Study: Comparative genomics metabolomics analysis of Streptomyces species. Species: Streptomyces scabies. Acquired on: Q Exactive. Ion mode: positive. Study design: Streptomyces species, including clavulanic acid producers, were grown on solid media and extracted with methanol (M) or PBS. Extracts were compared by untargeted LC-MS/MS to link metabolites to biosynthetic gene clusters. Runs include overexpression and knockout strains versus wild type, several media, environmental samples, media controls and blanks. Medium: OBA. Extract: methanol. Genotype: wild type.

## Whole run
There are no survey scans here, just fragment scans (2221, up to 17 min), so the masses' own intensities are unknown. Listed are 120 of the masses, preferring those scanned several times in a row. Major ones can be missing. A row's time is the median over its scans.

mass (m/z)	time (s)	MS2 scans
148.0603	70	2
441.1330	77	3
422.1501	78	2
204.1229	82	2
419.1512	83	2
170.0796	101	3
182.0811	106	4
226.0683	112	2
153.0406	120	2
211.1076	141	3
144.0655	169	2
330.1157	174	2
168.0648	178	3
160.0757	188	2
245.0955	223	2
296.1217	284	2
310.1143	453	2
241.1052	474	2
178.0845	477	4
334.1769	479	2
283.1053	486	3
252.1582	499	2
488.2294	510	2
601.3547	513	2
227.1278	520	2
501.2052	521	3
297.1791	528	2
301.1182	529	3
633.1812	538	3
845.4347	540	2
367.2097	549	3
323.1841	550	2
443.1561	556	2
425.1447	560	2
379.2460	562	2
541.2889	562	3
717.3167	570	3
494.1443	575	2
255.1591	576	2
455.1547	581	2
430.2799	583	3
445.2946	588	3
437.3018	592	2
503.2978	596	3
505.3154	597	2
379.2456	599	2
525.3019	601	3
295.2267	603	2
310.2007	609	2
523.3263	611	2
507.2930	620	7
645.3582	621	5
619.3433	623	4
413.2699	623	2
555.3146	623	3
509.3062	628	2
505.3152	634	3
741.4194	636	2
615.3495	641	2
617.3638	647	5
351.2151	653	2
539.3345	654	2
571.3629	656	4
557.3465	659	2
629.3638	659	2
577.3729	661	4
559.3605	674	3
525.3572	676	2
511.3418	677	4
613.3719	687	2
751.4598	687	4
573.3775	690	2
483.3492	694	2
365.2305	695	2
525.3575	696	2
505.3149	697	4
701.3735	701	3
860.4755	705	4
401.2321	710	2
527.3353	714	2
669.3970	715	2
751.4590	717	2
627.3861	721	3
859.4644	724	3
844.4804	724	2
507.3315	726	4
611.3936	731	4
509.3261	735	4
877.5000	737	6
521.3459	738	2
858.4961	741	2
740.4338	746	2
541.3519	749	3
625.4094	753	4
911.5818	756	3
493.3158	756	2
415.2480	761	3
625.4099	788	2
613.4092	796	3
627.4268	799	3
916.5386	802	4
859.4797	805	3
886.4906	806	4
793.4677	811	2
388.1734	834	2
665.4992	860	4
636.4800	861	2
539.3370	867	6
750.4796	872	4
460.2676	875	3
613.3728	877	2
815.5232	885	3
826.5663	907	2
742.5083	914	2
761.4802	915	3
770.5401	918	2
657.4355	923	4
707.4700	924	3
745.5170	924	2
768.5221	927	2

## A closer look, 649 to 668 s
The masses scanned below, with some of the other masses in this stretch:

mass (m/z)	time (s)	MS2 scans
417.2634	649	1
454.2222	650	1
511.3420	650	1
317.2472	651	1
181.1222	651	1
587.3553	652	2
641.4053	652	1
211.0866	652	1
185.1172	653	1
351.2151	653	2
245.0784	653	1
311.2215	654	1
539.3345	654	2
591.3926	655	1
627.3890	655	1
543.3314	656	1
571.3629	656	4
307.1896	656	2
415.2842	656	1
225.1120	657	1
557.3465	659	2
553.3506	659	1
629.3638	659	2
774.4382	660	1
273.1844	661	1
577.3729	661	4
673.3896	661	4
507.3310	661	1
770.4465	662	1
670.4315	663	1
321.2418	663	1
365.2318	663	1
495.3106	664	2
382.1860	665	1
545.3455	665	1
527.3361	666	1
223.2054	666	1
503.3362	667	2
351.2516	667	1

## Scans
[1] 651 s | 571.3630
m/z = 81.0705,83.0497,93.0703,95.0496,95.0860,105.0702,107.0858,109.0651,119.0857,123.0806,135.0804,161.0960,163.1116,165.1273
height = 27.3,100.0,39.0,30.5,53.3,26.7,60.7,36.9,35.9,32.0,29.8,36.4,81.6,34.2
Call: Ion C34H51O7+, likely [M+H]+ of C34H50O7; structure open.
Chance of each structure for C34H50O7 [M+H]+:
  carbenoxolone, CC1(C(=O)O)CCC2(C)CCC3(C)C(=CC(=O)C4C5(C)CCC(OC(=O)CCC(=O)O)C(C)(C)C5CCC43C)C2C1 19%
  not listed 81%
Peak formulas, by exact mass:
  81.0705: C6H9+
  83.0497: C5H7O+
  93.0703: C7H9+
  95.0496: C6H7O+
  95.0860: C7H11+
  105.0702: C8H9+
  107.0858: C8H11+
  109.0651: C7H9O+
  119.0857: C9H11+
  123.0806: C8H11O+
  135.0804: C9H11O+
  161.0960: C11H13O+
  163.1116: C11H15O+
  165.1273: C11H17O+

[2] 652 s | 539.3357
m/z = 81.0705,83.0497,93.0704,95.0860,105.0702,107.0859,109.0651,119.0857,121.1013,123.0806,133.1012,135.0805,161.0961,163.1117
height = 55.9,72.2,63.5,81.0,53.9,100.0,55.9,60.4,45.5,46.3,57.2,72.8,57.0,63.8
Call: Best ion formula, uncertain: C33H47O6+.
Peak formulas, by exact mass:
  81.0705: C6H9+
  83.0497: C5H7O+
  93.0704: C7H9+
  95.0860: C7H11+
  105.0702: C8H9+
  107.0859: C8H11+
  109.0651: C7H9O+
  119.0857: C9H11+
  121.1013: C9H13+
  123.0806: C8H11O+
  133.1012: C10H13+
  135.0805: C9H11O+
  161.0961: C11H13O+
  163.1117: C11H15O+

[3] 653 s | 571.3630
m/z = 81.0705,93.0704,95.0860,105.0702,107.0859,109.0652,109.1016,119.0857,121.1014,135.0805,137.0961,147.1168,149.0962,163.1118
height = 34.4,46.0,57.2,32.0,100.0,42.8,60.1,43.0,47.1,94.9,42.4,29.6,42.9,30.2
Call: Ion formula C34H51O7+; adduct and structure open.
Peak formulas, by exact mass:
  81.0705: C6H9+
  93.0704: C7H9+
  95.0860: C7H11+
  105.0702: C8H9+
  107.0859: C8H11+
  109.0652: C7H9O+
  109.1016: C8H13+
  119.0857: C9H11+
  121.1014: C9H13+
  135.0805: C9H11O+
  137.0961: C9H13O+
  147.1168: C11H15+
  149.0962: C10H13O+
  163.1118: C11H15O+

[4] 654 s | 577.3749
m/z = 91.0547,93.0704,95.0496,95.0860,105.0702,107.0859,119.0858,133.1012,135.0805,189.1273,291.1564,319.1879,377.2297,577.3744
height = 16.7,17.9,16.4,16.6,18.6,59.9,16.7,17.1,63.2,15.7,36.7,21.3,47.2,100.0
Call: Fragments with one fitting formula: 135.0805 C9H11O+, 133.1012 C10H13+, 119.0858 C9H11+, 107.0859 C8H11+, 105.0702 C8H9+, 95.0860 C7H11+, 95.0496 C6H7O+, 93.0704 C7H9+, 91.0547 C7H7+. Commonly read as 91.0547 (benzyl or tropylium), though other structures fit.

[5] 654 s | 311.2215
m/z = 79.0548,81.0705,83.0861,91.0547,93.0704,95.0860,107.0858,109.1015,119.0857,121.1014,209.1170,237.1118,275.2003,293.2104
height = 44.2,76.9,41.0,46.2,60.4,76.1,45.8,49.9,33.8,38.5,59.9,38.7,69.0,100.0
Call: Ion formula C18H31O4+; adduct and structure open.
Peak formulas, by exact mass:
  79.0548: C6H7+
  81.0705: C6H9+
  83.0861: C6H11+
  91.0547: C7H7+
  93.0704: C7H9+
  95.0860: C7H11+
  107.0858: C8H11+
  109.1015: C8H13+
  119.0857: C9H11+
  121.1014: C9H13+
  209.1170: C12H17O3+
  275.2003: C18H27O2+

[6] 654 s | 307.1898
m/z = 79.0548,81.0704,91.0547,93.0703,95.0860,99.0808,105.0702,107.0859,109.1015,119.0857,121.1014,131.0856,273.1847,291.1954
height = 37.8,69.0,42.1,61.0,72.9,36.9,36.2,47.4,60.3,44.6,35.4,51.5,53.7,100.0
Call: Ion formula C18H27O4+; adduct and structure open.
Peak formulas, by exact mass:
  79.0548: C6H7+
  81.0704: C6H9+
  91.0547: C7H7+
  93.0703: C7H9+
  95.0860: C7H11+
  99.0808: C6H11O+
  105.0702: C8H9+
  107.0859: C8H11+
  109.1015: C8H13+
  119.0857: C9H11+
  121.1014: C9H13+
  131.0856: C10H11+

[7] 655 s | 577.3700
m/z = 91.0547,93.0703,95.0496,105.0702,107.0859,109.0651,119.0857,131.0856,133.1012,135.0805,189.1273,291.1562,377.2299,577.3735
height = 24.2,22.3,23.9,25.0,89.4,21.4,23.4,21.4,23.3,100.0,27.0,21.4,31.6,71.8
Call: Fragments with one fitting formula: 135.0805 C9H11O+, 133.1012 C10H13+, 131.0856 C10H11+, 119.0857 C9H11+, 109.0651 C7H9O+, 107.0859 C8H11+, 105.0702 C8H9+, 95.0496 C6H7O+, 93.0703 C7H9+, 91.0547 C7H7+. Commonly read as 91.0547 (benzyl or tropylium), though other structures fit. Tentative formulas, best first: C28H53N2O10+ 0.10.

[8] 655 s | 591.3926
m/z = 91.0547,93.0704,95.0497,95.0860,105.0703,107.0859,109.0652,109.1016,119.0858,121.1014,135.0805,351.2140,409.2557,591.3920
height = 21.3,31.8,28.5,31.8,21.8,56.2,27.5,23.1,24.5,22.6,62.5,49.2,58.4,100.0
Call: Fragments with one fitting formula: 135.0805 C9H11O+, 121.1014 C9H13+, 119.0858 C9H11+, 109.1016 C8H13+, 109.0652 C7H9O+, 107.0859 C8H11+, 105.0703 C8H9+, 95.0860 C7H11+, 95.0497 C6H7O+, 93.0704 C7H9+, 91.0547 C7H7+. Commonly read as 91.0547 (benzyl or tropylium), though other structures fit.

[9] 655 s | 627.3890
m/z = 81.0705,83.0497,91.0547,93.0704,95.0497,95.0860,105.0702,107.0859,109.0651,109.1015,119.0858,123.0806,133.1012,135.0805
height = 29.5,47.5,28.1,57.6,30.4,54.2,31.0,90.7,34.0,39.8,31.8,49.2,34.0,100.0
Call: Ion C35H56NaO8+, likely [M+Na]+ of C35H56O8; structure open. Another ion of the same compound would help confirm this.
Peak formulas, by exact mass:
  81.0705: C6H9+
  83.0497: C5H7O+
  91.0547: C7H7+
  93.0704: C7H9+
  95.0497: C6H7O+
  95.0860: C7H11+
  105.0702: C8H9+
  107.0859: C8H11+
  109.0651: C7H9O+
  109.1015: C8H13+
  119.0858: C9H11+
  123.0806: C8H11O+
  133.1012: C10H13+
  135.0805: C9H11O+

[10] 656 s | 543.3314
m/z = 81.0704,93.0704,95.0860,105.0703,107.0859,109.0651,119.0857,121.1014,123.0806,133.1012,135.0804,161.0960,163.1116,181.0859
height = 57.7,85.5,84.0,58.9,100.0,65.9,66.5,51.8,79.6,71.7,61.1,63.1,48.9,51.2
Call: Ion formula C32H47O7+; adduct and structure open.
Peak formulas, by exact mass:
  81.0704: C6H9+
  93.0704: C7H9+
  95.0860: C7H11+
  105.0703: C8H9+
  107.0859: C8H11+
  109.0651: C7H9O+
  119.0857: C9H11+
  121.1014: C9H13+
  123.0806: C8H11O+
  133.1012: C10H13+
  135.0804: C9H11O+
  161.0960: C11H13O+
  163.1116: C11H15O+
  181.0859: C10H13O3+

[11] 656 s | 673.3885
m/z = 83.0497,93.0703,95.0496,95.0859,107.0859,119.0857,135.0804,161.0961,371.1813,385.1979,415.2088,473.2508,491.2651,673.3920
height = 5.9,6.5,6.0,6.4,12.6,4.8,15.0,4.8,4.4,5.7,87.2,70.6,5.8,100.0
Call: Fragments with one fitting formula: 161.0961 C11H13O+, 135.0804 C9H11O+, 119.0857 C9H11+, 107.0859 C8H11+, 95.0859 C7H11+, 95.0496 C6H7O+, 93.0703 C7H9+, 83.0497 C5H7O+.

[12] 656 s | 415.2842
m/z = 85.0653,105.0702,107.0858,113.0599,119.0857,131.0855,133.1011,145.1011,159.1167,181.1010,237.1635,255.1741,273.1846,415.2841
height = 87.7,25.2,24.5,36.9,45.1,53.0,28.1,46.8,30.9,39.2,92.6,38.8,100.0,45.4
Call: Ion formula C26H39O4+; adduct and structure open.
Peak formulas, by exact mass:
  85.0653: C5H9O+
  105.0702: C8H9+
  107.0858: C8H11+
  113.0599: C6H9O2+
  119.0857: C9H11+
  131.0855: C10H11+
  133.1011: C10H13+
  145.1011: C11H13+
  159.1167: C12H15+
  181.1010: C14H13+
  237.1635: C18H21+
  255.1741: C18H23O+
  273.1846: C18H25O2+
  415.2841: C26H39O4+ (precursor)

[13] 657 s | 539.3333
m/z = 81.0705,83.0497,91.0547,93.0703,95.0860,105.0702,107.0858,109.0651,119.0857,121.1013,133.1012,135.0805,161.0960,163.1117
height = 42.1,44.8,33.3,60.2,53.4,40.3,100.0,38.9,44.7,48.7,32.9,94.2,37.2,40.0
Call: Best formula C31H48O6 as [M+Na]+; not identified further.
Peak formulas, by exact mass:
  81.0705: C6H9+
  83.0497: C5H7O+
  91.0547: C7H7+
  93.0703: C7H9+
  95.0860: C7H11+
  105.0702: C8H9+
  107.0858: C8H11+
  109.0651: C7H9O+
  119.0857: C9H11+
  121.1013: C9H13+
  133.1012: C10H13+
  135.0805: C9H11O+
  161.0960: C11H13O+
  163.1117: C11H15O+

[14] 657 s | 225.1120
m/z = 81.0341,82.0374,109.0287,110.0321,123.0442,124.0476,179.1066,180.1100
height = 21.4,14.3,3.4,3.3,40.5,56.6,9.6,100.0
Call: Ion formula C12H17O4+; adduct and structure open. Some main peaks are unassigned, so the spectrum may be mixed.

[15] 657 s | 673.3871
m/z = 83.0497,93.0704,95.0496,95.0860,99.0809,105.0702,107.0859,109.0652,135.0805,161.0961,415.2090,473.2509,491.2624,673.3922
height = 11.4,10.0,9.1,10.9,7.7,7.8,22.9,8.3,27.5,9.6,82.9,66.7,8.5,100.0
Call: Fragments with one fitting formula: 135.0805 C9H11O+, 109.0652 C7H9O+, 107.0859 C8H11+, 105.0702 C8H9+, 99.0809 C6H11O+, 95.0860 C7H11+, 95.0496 C6H7O+, 93.0704 C7H9+, 83.0497 C5H7O+.

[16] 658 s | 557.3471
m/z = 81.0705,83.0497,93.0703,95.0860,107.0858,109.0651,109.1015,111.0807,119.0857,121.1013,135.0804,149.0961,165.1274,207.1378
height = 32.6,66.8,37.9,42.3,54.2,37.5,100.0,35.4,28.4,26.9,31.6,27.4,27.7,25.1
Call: Ion formula C33H49O7+; adduct and structure open.
Peak formulas, by exact mass:
  81.0705: C6H9+
  83.0497: C5H7O+
  93.0703: C7H9+
  95.0860: C7H11+
  107.0858: C8H11+
  109.0651: C7H9O+
  109.1015: C8H13+
  111.0807: C7H11O+
  119.0857: C9H11+
  121.1013: C9H13+
  135.0804: C9H11O+
  149.0961: C10H13O+
  165.1274: C11H17O+
  207.1378: C13H19O2+

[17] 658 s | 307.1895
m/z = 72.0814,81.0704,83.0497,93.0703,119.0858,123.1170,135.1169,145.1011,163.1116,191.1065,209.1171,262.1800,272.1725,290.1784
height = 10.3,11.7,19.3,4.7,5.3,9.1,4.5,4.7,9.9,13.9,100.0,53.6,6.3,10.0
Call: Ion formula C18H27O4+; adduct and structure open. A better scan would help confirm this.
Peak formulas, by exact mass:
  81.0704: C6H9+
  83.0497: C5H7O+
  93.0703: C7H9+
  119.0858: C9H11+
  123.1170: C9H15+
  135.1169: C10H15+
  145.1011: C11H13+
  163.1116: C11H15O+
  191.1065: C12H15O2+
  209.1171: C12H17O3+

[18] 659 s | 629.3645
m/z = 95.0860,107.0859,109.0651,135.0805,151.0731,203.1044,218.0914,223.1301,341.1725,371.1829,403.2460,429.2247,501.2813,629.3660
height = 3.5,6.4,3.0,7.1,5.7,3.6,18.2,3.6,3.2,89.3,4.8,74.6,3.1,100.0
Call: Fragments with one fitting formula: 135.0805 C9H11O+, 107.0859 C8H11+.

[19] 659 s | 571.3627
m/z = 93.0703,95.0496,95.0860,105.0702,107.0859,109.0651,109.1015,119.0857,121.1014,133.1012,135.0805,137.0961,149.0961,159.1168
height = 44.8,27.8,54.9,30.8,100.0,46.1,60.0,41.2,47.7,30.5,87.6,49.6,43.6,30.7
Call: Ion formula C34H51O7+; adduct and structure open.
Peak formulas, by exact mass:
  93.0703: C7H9+
  95.0496: C6H7O+
  95.0860: C7H11+
  105.0702: C8H9+
  107.0859: C8H11+
  109.0651: C7H9O+
  109.1015: C8H13+
  119.0857: C9H11+
  121.1014: C9H13+
  133.1012: C10H13+
  135.0805: C9H11O+
  137.0961: C9H13O+
  149.0961: C10H13O+
  159.1168: C12H15+

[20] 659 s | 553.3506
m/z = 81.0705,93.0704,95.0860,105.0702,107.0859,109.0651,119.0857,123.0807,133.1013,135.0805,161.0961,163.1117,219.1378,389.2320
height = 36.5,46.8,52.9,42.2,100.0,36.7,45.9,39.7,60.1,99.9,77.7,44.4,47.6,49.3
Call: Comes out with scan 1, and together they fit one molecule, C34H50O7, as [M+H]+ there and [M+H-H2O]+ here. The ion is then C34H49O6+.
Peak formulas, by exact mass:
  81.0705: C6H9+
  93.0704: C7H9+
  95.0860: C7H11+
  105.0702: C8H9+
  107.0859: C8H11+
  109.0651: C7H9O+
  119.0857: C9H11+
  123.0807: C8H11O+
  133.1013: C10H13+
  135.0805: C9H11O+
  161.0961: C11H13O+
  163.1117: C11H15O+
  219.1378: C14H19O2+
  389.2320: C23H33O5+

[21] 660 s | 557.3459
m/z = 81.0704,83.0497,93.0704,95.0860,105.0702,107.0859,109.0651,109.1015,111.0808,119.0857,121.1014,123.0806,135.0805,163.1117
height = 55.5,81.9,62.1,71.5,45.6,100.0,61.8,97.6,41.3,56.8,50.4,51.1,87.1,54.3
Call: Ion formula C33H49O7+; adduct and structure open.
Peak formulas, by exact mass:
  81.0704: C6H9+
  83.0497: C5H7O+
  93.0704: C7H9+
  95.0860: C7H11+
  105.0702: C8H9+
  107.0859: C8H11+
  109.0651: C7H9O+
  109.1015: C8H13+
  111.0808: C7H11O+
  119.0857: C9H11+
  121.1014: C9H13+
  123.0806: C8H11O+
  135.0805: C9H11O+
  163.1117: C11H15O+

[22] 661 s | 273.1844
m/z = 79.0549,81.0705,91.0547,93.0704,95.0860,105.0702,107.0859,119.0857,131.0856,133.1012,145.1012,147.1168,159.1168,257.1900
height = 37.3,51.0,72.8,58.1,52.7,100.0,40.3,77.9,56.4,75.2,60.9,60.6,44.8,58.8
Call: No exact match. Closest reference: FA 18:4+1O, CCC=CCC1C(=O)C=CC1CCCCCCCC(=O)O ([M+H-H2O]+ 275.2006), shifted by -2.0157 (-H2). That gives C18H25O2+. The link is tentative.
Peak formulas, by exact mass:
  79.0549: C6H7+
  81.0705: C6H9+
  91.0547: C7H7+
  93.0704: C7H9+
  95.0860: C7H11+
  105.0702: C8H9+
  107.0859: C8H11+
  119.0857: C9H11+
  131.0856: C10H11+
  133.1012: C10H13+
  145.1012: C11H13+
  147.1168: C11H15+
  159.1168: C12H15+

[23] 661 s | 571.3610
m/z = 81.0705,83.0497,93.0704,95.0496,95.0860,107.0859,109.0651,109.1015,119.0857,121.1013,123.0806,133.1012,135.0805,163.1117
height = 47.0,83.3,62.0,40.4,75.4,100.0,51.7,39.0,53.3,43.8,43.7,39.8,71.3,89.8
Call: Ion C34H51O7+, likely [M+H]+ of C34H50O7; structure open.
Chance of each structure for C34H50O7 [M+H]+:
  carbenoxolone, CC1(C(=O)O)CCC2(C)CCC3(C)C(=CC(=O)C4C5(C)CCC(OC(=O)CCC(=O)O)C(C)(C)C5CCC43C)C2C1 19%
  not listed 81%
Peak formulas, by exact mass:
  81.0705: C6H9+
  83.0497: C5H7O+
  93.0704: C7H9+
  95.0496: C6H7O+
  95.0860: C7H11+
  107.0859: C8H11+
  109.0651: C7H9O+
  109.1015: C8H13+
  119.0857: C9H11+
  121.1013: C9H13+
  123.0806: C8H11O+
  133.1012: C10H13+
  135.0805: C9H11O+
  163.1117: C11H15O+

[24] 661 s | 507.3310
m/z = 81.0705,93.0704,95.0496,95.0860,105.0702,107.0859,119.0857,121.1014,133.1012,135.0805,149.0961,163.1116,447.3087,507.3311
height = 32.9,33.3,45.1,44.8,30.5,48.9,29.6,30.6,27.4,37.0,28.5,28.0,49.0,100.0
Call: Ion C29H47O7+, likely [M+H]+ of C29H46O7; structure open. A better scan would help confirm this.
Peak formulas, by exact mass:
  81.0705: C6H9+
  93.0704: C7H9+
  95.0496: C6H7O+
  95.0860: C7H11+
  105.0702: C8H9+
  107.0859: C8H11+
  119.0857: C9H11+
  121.1014: C9H13+
  133.1012: C10H13+
  135.0805: C9H11O+
  149.0961: C10H13O+
  163.1116: C11H15O+
  507.3311: C29H47O7+ (precursor)

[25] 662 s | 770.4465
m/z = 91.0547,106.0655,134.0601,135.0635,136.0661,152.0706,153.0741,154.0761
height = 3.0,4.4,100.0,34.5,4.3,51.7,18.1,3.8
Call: Best ion formula, uncertain: C43H64NO11+.
Chance of each structure for C43H63NO11 [M+H]+:
  CNc1ccccc1C(=O)OC1CC2(C)C(O)CC3(C)C4(C)CCC5C(C)(CO)C(OC6OCC(O)C(O)C6O)CCC5(C)C4CC4OC43C2CC1(C)C=O 45%
  not listed 55%
Peak formulas, by exact mass:
  106.0655: C7H8N+
  134.0601: C8H8NO+
  152.0706: C8H10NO2+

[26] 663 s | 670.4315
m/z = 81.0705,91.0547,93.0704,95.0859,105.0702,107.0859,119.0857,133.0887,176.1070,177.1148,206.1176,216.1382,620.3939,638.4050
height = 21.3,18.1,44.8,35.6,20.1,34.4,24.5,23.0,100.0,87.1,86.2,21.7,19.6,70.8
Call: Best ion formula, uncertain: C39H60NO8+.
Peak formulas, by exact mass:
  81.0705: C6H9+
  91.0547: C7H7+
  93.0704: C7H9+
  95.0859: C7H11+
  105.0702: C8H9+
  107.0859: C8H11+
  119.0857: C9H11+
  176.1070: C11H14NO+
  206.1176: C12H16NO2+
  216.1382: C14H18NO+
  620.3939: C38H54NO6+
  638.4050: C38H56NO7+

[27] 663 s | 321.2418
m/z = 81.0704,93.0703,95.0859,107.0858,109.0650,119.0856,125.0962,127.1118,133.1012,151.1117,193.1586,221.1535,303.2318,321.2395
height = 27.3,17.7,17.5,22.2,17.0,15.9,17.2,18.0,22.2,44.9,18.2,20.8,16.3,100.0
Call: Precursor loses H2O to 303.2318. Fragments with one fitting formula: 151.1117 C10H15O+, 133.1012 C10H13+, 127.1118 C8H15O+, 125.0962 C8H13O+, 119.0856 C9H11+, 109.0650 C7H9O+, 107.0858 C8H11+, 95.0859 C7H11+, 93.0703 C7H9+, 81.0704 C6H9+.

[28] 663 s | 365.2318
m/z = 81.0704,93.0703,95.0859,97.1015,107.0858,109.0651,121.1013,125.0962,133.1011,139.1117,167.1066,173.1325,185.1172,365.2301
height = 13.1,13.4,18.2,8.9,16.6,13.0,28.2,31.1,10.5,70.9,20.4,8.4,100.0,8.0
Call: C21H33O5+ fits the precursor's mass; [M+H]+ of C21H32O5. Structure not assigned.
Peak formulas, by exact mass:
  81.0704: C6H9+
  93.0703: C7H9+
  95.0859: C7H11+
  97.1015: C7H13+
  107.0858: C8H11+
  109.0651: C7H9O+
  121.1013: C9H13+
  125.0962: C8H13O+
  133.1011: C10H13+
  139.1117: C9H15O+
  167.1066: C10H15O2+
  173.1325: C13H17+
  185.1172: C10H17O3+
  365.2301: C21H33O5+ (precursor)

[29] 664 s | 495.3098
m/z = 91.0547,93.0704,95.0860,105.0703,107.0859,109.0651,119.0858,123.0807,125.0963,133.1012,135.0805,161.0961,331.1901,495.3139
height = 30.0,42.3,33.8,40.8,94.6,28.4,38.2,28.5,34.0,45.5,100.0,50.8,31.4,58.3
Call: Best ion formula, uncertain: C31H43O5+.
Peak formulas, by exact mass:
  91.0547: C7H7+
  93.0704: C7H9+
  95.0860: C7H11+
  105.0703: C8H9+
  107.0859: C8H11+
  109.0651: C7H9O+
  119.0858: C9H11+
  123.0807: C8H11O+
  125.0963: C8H13O+
  133.1012: C10H13+
  135.0805: C9H11O+
  161.0961: C11H13O+
  331.1901: C20H27O4+
  495.3139: C31H43O5+ (precursor)

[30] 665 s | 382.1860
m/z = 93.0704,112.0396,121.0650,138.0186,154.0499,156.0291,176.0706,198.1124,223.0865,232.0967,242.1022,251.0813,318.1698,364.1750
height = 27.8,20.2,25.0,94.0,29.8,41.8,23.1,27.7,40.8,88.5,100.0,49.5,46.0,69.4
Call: Ion C19H28NO7+, likely [M+H]+ of C19H27NO7; structure open.
Peak formulas, by exact mass:
  93.0704: C7H9+
  112.0396: C5H6NO2+
  121.0650: C8H9O+
  138.0186: C6H4NO3+
  154.0499: C7H8NO3+
  156.0291: C6H6NO4+
  176.0706: C10H10NO2+
  198.1124: C10H16NO3+
  232.0967: C13H14NO3+
  242.1022: C11H16NO5+
  318.1698: C18H24NO4+
  364.1750: C19H26NO6+

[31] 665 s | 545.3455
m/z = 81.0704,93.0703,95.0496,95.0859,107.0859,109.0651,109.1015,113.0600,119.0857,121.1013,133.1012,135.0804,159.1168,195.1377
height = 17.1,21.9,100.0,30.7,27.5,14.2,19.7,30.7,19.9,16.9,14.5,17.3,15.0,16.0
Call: Ion formula C32H49O7+; adduct and structure open.
Peak formulas, by exact mass:
  81.0704: C6H9+
  93.0703: C7H9+
  95.0496: C6H7O+
  95.0859: C7H11+
  107.0859: C8H11+
  109.0651: C7H9O+
  109.1015: C8H13+
  113.0600: C6H9O2+
  119.0857: C9H11+
  121.1013: C9H13+
  133.1012: C10H13+
  135.0804: C9H11O+
  159.1168: C12H15+
  195.1377: C12H19O2+

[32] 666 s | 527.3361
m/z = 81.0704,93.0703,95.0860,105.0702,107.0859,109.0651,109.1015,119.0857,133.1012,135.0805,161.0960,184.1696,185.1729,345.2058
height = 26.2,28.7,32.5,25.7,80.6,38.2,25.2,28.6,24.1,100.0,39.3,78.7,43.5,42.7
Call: Ion formula C32H47O6+; adduct and structure open.
Peak formulas, by exact mass:
  81.0704: C6H9+
  93.0703: C7H9+
  95.0860: C7H11+
  105.0702: C8H9+
  107.0859: C8H11+
  109.0651: C7H9O+
  109.1015: C8H13+
  119.0857: C9H11+
  133.1012: C10H13+
  135.0805: C9H11O+
  161.0960: C11H13O+
  345.2058: C21H29O4+

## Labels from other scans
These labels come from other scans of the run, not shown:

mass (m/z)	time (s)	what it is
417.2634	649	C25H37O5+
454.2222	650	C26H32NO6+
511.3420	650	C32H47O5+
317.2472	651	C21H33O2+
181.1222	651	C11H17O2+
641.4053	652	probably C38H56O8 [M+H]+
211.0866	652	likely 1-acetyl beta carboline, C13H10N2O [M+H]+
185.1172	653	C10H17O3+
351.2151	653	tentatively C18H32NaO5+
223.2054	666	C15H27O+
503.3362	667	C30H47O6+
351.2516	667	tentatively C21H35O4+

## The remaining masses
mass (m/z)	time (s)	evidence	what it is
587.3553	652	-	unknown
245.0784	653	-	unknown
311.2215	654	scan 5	C18H31O4+
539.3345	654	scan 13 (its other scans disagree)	probably C31H48O6 [M+Na]+
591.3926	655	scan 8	unknown
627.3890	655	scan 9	probably C35H56O8 [M+Na]+
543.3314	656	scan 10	C32H47O7+
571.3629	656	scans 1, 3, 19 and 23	probably C34H50O7 [M+H]+
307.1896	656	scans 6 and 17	C18H27O4+
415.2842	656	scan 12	C26H39O4+
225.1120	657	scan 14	probably C12H17O4+ (the spectrum may be mixed)
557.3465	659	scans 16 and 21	C33H49O7+
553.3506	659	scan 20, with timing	probably [M+H-H2O]+ of the molecule that gives 571.3629 (C34H50O7)
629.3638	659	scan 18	unknown
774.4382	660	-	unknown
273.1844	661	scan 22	C18H25O2+
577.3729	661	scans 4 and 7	unknown
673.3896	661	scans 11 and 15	unknown
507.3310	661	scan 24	probably C29H46O7 [M+H]+
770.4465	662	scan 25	tentatively C43H64NO11+
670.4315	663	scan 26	tentatively C39H60NO8+
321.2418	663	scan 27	unknown
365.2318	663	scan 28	probably C21H32O5 [M+H]+
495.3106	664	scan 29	tentatively C31H43O5+
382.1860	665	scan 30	probably C19H27NO7 [M+H]+
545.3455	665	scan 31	C32H49O7+
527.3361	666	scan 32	C32H47O6+

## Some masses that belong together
- At 656 s, 2 masses probably come from one molecule, C34H50O7: 571.3629 [M+H]+ and 553.3506 [M+H-H2O]+.